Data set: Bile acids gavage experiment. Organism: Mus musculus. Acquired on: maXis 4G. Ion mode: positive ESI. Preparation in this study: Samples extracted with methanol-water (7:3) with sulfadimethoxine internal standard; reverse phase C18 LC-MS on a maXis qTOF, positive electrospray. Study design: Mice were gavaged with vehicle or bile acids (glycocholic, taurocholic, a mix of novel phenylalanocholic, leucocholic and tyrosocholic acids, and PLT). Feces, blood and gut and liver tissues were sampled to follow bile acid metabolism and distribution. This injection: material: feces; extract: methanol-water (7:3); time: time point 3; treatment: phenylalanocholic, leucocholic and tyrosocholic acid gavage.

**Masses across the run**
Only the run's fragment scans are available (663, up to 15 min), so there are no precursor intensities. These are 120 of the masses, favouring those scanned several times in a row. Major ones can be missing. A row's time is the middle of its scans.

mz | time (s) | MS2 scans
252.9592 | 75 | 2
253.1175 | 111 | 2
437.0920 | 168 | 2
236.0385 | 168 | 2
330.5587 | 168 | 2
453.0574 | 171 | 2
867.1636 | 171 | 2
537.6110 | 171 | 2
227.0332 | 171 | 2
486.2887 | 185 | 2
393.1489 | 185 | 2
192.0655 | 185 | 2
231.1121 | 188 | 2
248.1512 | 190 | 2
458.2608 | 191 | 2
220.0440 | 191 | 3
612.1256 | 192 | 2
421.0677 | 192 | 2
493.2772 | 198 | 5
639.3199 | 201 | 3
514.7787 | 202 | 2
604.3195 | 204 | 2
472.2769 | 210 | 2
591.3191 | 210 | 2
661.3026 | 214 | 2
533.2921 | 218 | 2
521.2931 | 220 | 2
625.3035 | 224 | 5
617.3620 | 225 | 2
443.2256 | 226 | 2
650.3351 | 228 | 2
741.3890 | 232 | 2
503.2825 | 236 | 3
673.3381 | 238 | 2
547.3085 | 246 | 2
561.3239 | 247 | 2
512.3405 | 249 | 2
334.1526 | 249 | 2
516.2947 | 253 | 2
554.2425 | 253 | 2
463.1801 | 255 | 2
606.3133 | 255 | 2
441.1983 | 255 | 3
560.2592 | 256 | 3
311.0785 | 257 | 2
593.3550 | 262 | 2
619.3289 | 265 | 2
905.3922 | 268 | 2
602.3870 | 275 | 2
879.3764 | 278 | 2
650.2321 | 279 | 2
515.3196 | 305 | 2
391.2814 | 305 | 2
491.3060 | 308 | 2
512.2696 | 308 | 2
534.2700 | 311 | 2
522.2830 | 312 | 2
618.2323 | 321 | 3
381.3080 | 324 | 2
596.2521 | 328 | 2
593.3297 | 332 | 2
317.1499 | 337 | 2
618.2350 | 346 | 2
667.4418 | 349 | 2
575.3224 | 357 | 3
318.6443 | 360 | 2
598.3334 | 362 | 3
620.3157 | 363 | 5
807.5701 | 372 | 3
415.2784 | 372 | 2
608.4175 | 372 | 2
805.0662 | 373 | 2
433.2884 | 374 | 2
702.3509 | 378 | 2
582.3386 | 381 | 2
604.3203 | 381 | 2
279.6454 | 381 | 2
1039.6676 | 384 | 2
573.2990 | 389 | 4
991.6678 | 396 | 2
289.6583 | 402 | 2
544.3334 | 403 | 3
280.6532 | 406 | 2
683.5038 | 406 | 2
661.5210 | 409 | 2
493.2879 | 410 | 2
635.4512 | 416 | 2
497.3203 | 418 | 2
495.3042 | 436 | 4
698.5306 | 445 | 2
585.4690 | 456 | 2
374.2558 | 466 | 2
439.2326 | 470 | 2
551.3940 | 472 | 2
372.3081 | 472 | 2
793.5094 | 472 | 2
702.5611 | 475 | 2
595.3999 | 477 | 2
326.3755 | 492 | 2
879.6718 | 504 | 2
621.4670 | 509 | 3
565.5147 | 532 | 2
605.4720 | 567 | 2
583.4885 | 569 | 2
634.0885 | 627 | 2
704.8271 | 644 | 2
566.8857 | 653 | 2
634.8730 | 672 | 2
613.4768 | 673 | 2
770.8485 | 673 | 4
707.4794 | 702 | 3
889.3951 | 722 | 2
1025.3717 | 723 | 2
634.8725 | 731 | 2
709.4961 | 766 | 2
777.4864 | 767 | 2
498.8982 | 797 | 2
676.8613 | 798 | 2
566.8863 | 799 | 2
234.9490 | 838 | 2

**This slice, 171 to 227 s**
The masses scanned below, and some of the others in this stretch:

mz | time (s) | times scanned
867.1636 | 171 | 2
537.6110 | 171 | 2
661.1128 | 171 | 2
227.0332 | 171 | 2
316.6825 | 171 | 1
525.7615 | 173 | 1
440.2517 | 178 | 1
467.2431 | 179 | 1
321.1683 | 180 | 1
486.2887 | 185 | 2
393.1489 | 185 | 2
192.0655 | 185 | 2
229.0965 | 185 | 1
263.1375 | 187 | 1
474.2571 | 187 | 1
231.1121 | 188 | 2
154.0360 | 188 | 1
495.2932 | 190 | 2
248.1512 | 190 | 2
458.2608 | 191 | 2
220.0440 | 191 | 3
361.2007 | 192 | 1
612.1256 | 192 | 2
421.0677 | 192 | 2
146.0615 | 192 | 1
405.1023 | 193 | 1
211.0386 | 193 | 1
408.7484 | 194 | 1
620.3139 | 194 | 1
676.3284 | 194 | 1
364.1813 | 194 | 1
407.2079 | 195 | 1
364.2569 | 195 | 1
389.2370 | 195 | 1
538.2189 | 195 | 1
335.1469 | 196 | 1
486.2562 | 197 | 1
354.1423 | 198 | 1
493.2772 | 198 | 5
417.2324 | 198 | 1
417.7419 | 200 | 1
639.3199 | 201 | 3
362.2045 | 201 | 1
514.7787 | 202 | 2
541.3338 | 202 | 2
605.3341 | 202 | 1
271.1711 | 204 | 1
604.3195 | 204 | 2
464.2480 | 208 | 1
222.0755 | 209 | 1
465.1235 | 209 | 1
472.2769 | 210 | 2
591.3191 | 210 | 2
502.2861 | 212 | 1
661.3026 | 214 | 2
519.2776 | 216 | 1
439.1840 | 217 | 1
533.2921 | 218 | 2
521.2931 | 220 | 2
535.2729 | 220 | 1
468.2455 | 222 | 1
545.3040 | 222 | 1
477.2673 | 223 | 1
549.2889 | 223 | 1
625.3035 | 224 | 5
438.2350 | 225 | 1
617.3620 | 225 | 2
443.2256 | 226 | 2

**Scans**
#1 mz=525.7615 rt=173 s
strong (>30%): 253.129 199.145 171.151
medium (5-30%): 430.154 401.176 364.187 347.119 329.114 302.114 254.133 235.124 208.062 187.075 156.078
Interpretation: Low-mass fragments fit 171.151 C9H19N2O+.

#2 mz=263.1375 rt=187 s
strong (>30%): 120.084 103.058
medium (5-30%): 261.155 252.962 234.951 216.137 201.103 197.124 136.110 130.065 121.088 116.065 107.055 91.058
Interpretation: Ion formula probably C14H19N2O3+. Some main peaks are unassigned, so the spectrum may be mixed.

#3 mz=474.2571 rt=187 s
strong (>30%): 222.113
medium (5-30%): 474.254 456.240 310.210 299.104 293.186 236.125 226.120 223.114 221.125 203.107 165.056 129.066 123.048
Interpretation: [M+H]+ of C25H35N3O6; a weak lead is Di-dihydrocaffeoyl spermidine, O=C(CCc1ccc(O)c(O)c1)NCCCCNCCCNC(=O)CCc1ccc(O)c(O)c1 or something close to it.
Peak formulas, by exact mass:
  299.104 = C16H15N2O4+ (loss of C9H21NO2)
  293.186 = C16H25N2O3+ (loss of C9H11NO3)
  236.125 = C8H18N3O5+
  226.120 = C10H16N3O3+
  222.113 = C12H16NO3+
  165.056 = C9H9O3+
  129.066 = C5H9N2O2+
Structure candidates for C25H35N3O6 [M+H]+, most likely first:
  Di-dihydrocaffeoyl spermidine, O=C(CCc1ccc(O)c(O)c1)NCCCCNCCCNC(=O)CCc1ccc(O)c(O)c1: 0.18
  NCCCCN(CCCNC(=O)CCc1ccc(O)c(O)c1)C(=O)CCc1ccc(O)c(O)c1: 0.08
  NCCCN(CCCCNC(=O)CCc1ccc(O)c(O)c1)C(=O)CCc1ccc(O)c(O)c1: 0.06
  something else: 0.68

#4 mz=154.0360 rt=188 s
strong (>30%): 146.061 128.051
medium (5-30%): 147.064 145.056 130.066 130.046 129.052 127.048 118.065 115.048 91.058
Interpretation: No confident match or formula.

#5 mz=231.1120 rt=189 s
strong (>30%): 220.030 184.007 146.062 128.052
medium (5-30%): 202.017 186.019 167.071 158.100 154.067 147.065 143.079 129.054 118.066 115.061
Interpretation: Ion C13H15N2O2+, likely [M+H]+ of C13H14N2O2; structure open. Some main peaks are unassigned, so the spectrum may be mixed.

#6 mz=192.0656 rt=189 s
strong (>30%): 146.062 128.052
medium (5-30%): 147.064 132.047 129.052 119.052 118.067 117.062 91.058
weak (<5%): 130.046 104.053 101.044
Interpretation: Ion formula probably C10H10NO3+. Another ion of the same compound would help confirm this. Some main peaks are unassigned, so the spectrum may be mixed.

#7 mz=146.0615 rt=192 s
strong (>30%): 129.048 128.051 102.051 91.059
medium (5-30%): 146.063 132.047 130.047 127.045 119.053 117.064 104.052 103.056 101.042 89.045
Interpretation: Ion formula probably C6H12NOS+. Possibly formed in the source.

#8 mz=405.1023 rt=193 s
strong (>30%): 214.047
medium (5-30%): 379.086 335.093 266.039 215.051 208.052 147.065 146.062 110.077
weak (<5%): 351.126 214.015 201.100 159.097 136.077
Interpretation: Ion formula probably C20H18N2NaO6+.
Peak formulas, by exact mass:
  214.047 = C10H9NNaO3+ (loss of C10H9NO3)
  146.062 = C9H8NO+

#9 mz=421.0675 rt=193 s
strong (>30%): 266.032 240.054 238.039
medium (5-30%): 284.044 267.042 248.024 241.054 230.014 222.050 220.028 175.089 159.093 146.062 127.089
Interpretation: Ranked ion formulas (unconfirmed): C18H17N2O8S+, score 0.20.

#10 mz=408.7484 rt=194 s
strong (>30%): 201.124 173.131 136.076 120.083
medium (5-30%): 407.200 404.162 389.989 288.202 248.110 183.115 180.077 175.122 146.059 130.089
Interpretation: Unassigned.

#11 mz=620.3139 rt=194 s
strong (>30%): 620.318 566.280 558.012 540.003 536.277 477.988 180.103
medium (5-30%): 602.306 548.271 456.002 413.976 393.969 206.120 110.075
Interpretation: No annotation.

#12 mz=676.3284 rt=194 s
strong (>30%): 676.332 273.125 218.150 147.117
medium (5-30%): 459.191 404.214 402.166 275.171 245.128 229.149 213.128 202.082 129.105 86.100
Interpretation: Low-mass fragments fit 147.117 C11H15+.

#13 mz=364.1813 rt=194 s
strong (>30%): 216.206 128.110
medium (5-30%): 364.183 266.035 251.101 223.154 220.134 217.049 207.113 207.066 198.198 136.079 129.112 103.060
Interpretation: Ion formula probably C16H27N3NaO5+. Another ion of the same compound would help confirm this.

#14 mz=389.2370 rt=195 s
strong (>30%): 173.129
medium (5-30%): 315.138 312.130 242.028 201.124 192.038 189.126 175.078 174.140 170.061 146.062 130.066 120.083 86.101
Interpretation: Ion formula probably C17H33N4O6+.
Peak formulas, by exact mass:
  201.124 = C9H17N2O3+ (loss of C8H16N2O3)
  189.126 = C8H17N2O3+
  174.140 = C13H18+•
  173.129 = C8H17N2O2+
  170.061 = C11H8NO+
  130.066 = C9H8N+
Structure candidates for C17H32N4O6 [M+H]+, most likely first:
  CCC(C)C(NC(=O)C(N)CO)C(=O)NC(C(=O)NC(C)C(=O)O)C(C)C: 0.14
  something else: 0.86

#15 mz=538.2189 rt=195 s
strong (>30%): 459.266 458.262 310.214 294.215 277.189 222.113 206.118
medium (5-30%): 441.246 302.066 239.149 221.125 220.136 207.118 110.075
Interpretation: Ion C25H36N3O8S+, likely [M+H]+ of C25H35N3O8S; structure open.
Peak formulas, by exact mass:
  310.214 = C16H28N3O3+
  222.113 = C12H16NO3+
  221.125 = C13H19NS+•
  220.136 = C13H18NO2+
  206.118 = C12H16NO2+

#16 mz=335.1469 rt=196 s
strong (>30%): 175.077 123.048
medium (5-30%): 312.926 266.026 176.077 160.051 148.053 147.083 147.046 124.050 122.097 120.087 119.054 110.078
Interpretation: Ion C18H23O6+, likely [M+H]+ of C18H22O6; structure open. Some main peaks are unassigned, so the spectrum may be mixed.

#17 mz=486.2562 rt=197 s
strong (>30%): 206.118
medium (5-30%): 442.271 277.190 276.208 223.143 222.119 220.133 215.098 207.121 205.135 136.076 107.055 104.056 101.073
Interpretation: Mass differences fit CO2 to 442.271.

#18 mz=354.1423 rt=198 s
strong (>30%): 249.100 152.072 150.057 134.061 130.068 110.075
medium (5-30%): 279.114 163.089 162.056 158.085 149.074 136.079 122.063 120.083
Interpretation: Ion formula probably C19H20N3O4+. A better scan would help confirm this. Some main peaks are unassigned, so the spectrum may be mixed.

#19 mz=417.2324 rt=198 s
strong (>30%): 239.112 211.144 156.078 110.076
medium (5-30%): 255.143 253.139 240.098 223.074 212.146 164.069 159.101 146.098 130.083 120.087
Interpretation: Low-mass fragments fit 146.098 C10H12N+.

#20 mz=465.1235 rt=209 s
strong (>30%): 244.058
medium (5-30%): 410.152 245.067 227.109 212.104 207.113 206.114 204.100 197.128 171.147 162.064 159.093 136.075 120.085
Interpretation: Ranked ion formulas (unconfirmed): C20H25N4O5S2+, score 0.10.

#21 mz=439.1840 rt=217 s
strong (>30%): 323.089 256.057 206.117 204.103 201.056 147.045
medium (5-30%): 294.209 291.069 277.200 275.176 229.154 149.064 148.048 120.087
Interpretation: Ion formula probably C24H27N2O6+. A better scan would help confirm this.
Peak formulas, by exact mass:
  275.176 = C16H23N2O2+ (loss of C8H4O4)
  206.117 = C12H16NO2+
  204.103 = C12H14NO2+
  201.056 = C12H9O3+
  147.045 = C9H7O2+

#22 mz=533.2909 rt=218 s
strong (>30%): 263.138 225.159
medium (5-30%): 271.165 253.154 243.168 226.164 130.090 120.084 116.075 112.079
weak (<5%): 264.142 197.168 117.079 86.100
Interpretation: Ion formula probably C27H41N4O7+. A better scan would help confirm this.

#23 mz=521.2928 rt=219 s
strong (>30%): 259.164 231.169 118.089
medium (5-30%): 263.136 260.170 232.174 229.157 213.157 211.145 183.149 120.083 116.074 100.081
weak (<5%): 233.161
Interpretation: Ion formula probably C26H41N4O7+.

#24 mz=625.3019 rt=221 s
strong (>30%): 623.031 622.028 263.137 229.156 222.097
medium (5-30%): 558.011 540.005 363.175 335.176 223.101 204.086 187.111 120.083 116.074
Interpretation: Ion formula probably C29H45N4O11+. A better scan would help confirm this.

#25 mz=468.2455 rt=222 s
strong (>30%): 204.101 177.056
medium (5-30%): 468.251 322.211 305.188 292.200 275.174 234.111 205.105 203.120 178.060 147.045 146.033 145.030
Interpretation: [M+H]+ of C26H33N3O5; a weak lead is COc1cc(C=CC(=O)NCCCCN(CCCN)C(=O)C=Cc2ccc(O)cc2)ccc1O or something close to it. Likely class: Cinnamic acids and derivatives.
Peak formulas, by exact mass:
  468.251 = C26H34N3O5+ (precursor)
  305.188 = C17H25N2O3+ (loss of C9H9NO2)
  234.111 = C8H16N3O5+
  203.120 = C12H15N2O+
  177.056 = C10H9O3+
  147.045 = C9H7O2+
  145.030 = C9H5O2+
Structure candidates for C26H33N3O5 [M+H]+, most likely first:
  COc1cc(C=CC(=O)NCCCCN(CCCN)C(=O)C=Cc2ccc(O)cc2)ccc1O: 0.12
  COc1cc(C=CC(=O)NCCCCNCCCNC(=O)C=Cc2ccc(O)cc2)ccc1O: 0.11
  COc1cc(C=CC(=O)N(CCCCN)CCCNC(=O)C=Cc2ccc(O)cc2)ccc1O: 0.10
  COc1cc(C=CC(=O)NCCCNCCCCNC(=O)C=Cc2ccc(O)cc2)ccc1O: 0.05
  something else: 0.62

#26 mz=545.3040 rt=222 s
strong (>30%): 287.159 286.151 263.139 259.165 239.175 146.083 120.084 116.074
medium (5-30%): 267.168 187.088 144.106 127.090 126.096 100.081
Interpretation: Unknown.

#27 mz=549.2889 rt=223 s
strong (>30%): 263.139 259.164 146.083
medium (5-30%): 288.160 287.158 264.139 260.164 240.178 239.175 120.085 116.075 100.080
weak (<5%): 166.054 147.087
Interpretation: Ion formula probably C27H41N4O8+.
Peak formulas, by exact mass:
  287.158 = C8H23N4O7+
  146.083 = C6H12NO3+

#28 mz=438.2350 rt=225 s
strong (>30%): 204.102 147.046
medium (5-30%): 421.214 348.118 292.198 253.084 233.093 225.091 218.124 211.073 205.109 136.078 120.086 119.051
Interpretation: [M+H]+ of C25H31N3O4; a weak lead is Dicoumaroyl Spermidine, O=C(C=Cc1ccc(O)cc1)NCCCCNCCCNC(=O)C=Cc1ccc(O)cc1 or something close to it. A better scan would help confirm this.
Peak formulas, by exact mass:
  421.214 = C25H29N2O4+ (loss of NH3)
  233.093 = C12H13N2O3+
  211.073 = C9H11N2O4+
  204.102 = C12H14NO2+
  147.046 = C9H7O2+
Structure candidates for C25H31N3O4 [M+H]+, most likely first:
  Dicoumaroyl Spermidine, O=C(C=Cc1ccc(O)cc1)NCCCCNCCCNC(=O)C=Cc1ccc(O)cc1: 0.30
  O=C1CC(c2ccc(O)cc2)NCCCN(C(=O)C=Cc2ccc(O)cc2)CCCCN1: 0.07
  something else: 0.63

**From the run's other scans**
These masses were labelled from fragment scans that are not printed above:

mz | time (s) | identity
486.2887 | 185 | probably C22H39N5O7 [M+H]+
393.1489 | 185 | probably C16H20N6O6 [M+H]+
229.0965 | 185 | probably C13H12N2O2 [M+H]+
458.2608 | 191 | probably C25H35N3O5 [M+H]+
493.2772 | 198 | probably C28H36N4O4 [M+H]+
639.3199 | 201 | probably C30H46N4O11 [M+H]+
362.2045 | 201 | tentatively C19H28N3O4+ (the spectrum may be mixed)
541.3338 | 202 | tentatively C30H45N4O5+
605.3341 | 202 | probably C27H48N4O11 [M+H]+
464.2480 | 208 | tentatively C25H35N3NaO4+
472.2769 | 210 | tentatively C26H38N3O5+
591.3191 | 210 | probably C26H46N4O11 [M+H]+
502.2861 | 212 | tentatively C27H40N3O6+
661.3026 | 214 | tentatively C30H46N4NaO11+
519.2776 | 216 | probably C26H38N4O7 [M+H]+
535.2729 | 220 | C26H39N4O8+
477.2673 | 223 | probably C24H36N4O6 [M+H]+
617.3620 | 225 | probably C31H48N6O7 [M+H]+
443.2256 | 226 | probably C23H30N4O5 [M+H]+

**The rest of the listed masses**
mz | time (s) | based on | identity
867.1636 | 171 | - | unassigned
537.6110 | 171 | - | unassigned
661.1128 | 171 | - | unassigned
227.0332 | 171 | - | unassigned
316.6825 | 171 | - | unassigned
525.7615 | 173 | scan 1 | unassigned
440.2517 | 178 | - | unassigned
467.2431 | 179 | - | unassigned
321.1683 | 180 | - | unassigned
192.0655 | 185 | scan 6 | tentatively C10H10NO3+ (the spectrum may be mixed)
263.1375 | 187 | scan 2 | tentatively C14H19N2O3+ (the spectrum may be mixed)
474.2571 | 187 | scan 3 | tentatively Di-dihydrocaffeoyl spermidine or an isomer, C25H35N3O6 [M+H]+
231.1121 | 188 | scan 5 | probably C13H14N2O2 [M+H]+ (the spectrum may be mixed)
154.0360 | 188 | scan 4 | unassigned
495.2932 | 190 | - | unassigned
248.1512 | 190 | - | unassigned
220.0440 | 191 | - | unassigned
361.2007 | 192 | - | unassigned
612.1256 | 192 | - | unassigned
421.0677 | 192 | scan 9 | unassigned
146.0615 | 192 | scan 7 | tentatively C6H12NOS+
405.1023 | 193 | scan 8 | tentatively C20H18N2NaO6+
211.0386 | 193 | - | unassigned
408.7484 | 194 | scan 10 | unassigned
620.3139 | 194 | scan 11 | unassigned
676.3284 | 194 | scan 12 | unassigned
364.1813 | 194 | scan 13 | tentatively C16H27N3NaO5+
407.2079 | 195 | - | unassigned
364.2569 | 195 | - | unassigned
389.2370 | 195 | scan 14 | tentatively C17H33N4O6+
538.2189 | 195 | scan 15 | probably C25H35N3O8S [M+H]+
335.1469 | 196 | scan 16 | probably C18H22O6 [M+H]+ (the spectrum may be mixed)
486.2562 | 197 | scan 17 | unassigned
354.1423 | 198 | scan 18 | tentatively C19H20N3O4+ (the spectrum may be mixed)
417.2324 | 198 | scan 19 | unassigned
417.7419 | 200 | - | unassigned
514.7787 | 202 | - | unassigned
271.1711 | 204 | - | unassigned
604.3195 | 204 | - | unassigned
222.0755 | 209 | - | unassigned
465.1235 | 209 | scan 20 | unassigned
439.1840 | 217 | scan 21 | tentatively C24H27N2O6+
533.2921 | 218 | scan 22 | tentatively C27H41N4O7+
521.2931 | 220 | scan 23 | tentatively C26H41N4O7+
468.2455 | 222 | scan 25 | tentatively COc1cc(C=CC(=O)NCCCCN(CCCN)C(=O)C=Cc2ccc(O)cc2)ccc1O or an isomer, C26H33N3O5 [M+H]+
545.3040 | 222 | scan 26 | unassigned
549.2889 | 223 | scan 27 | tentatively C27H41N4O8+
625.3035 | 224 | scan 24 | tentatively C29H45N4O11+
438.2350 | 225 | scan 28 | tentatively Dicoumaroyl Spermidine or an isomer, C25H31N3O4 [M+H]+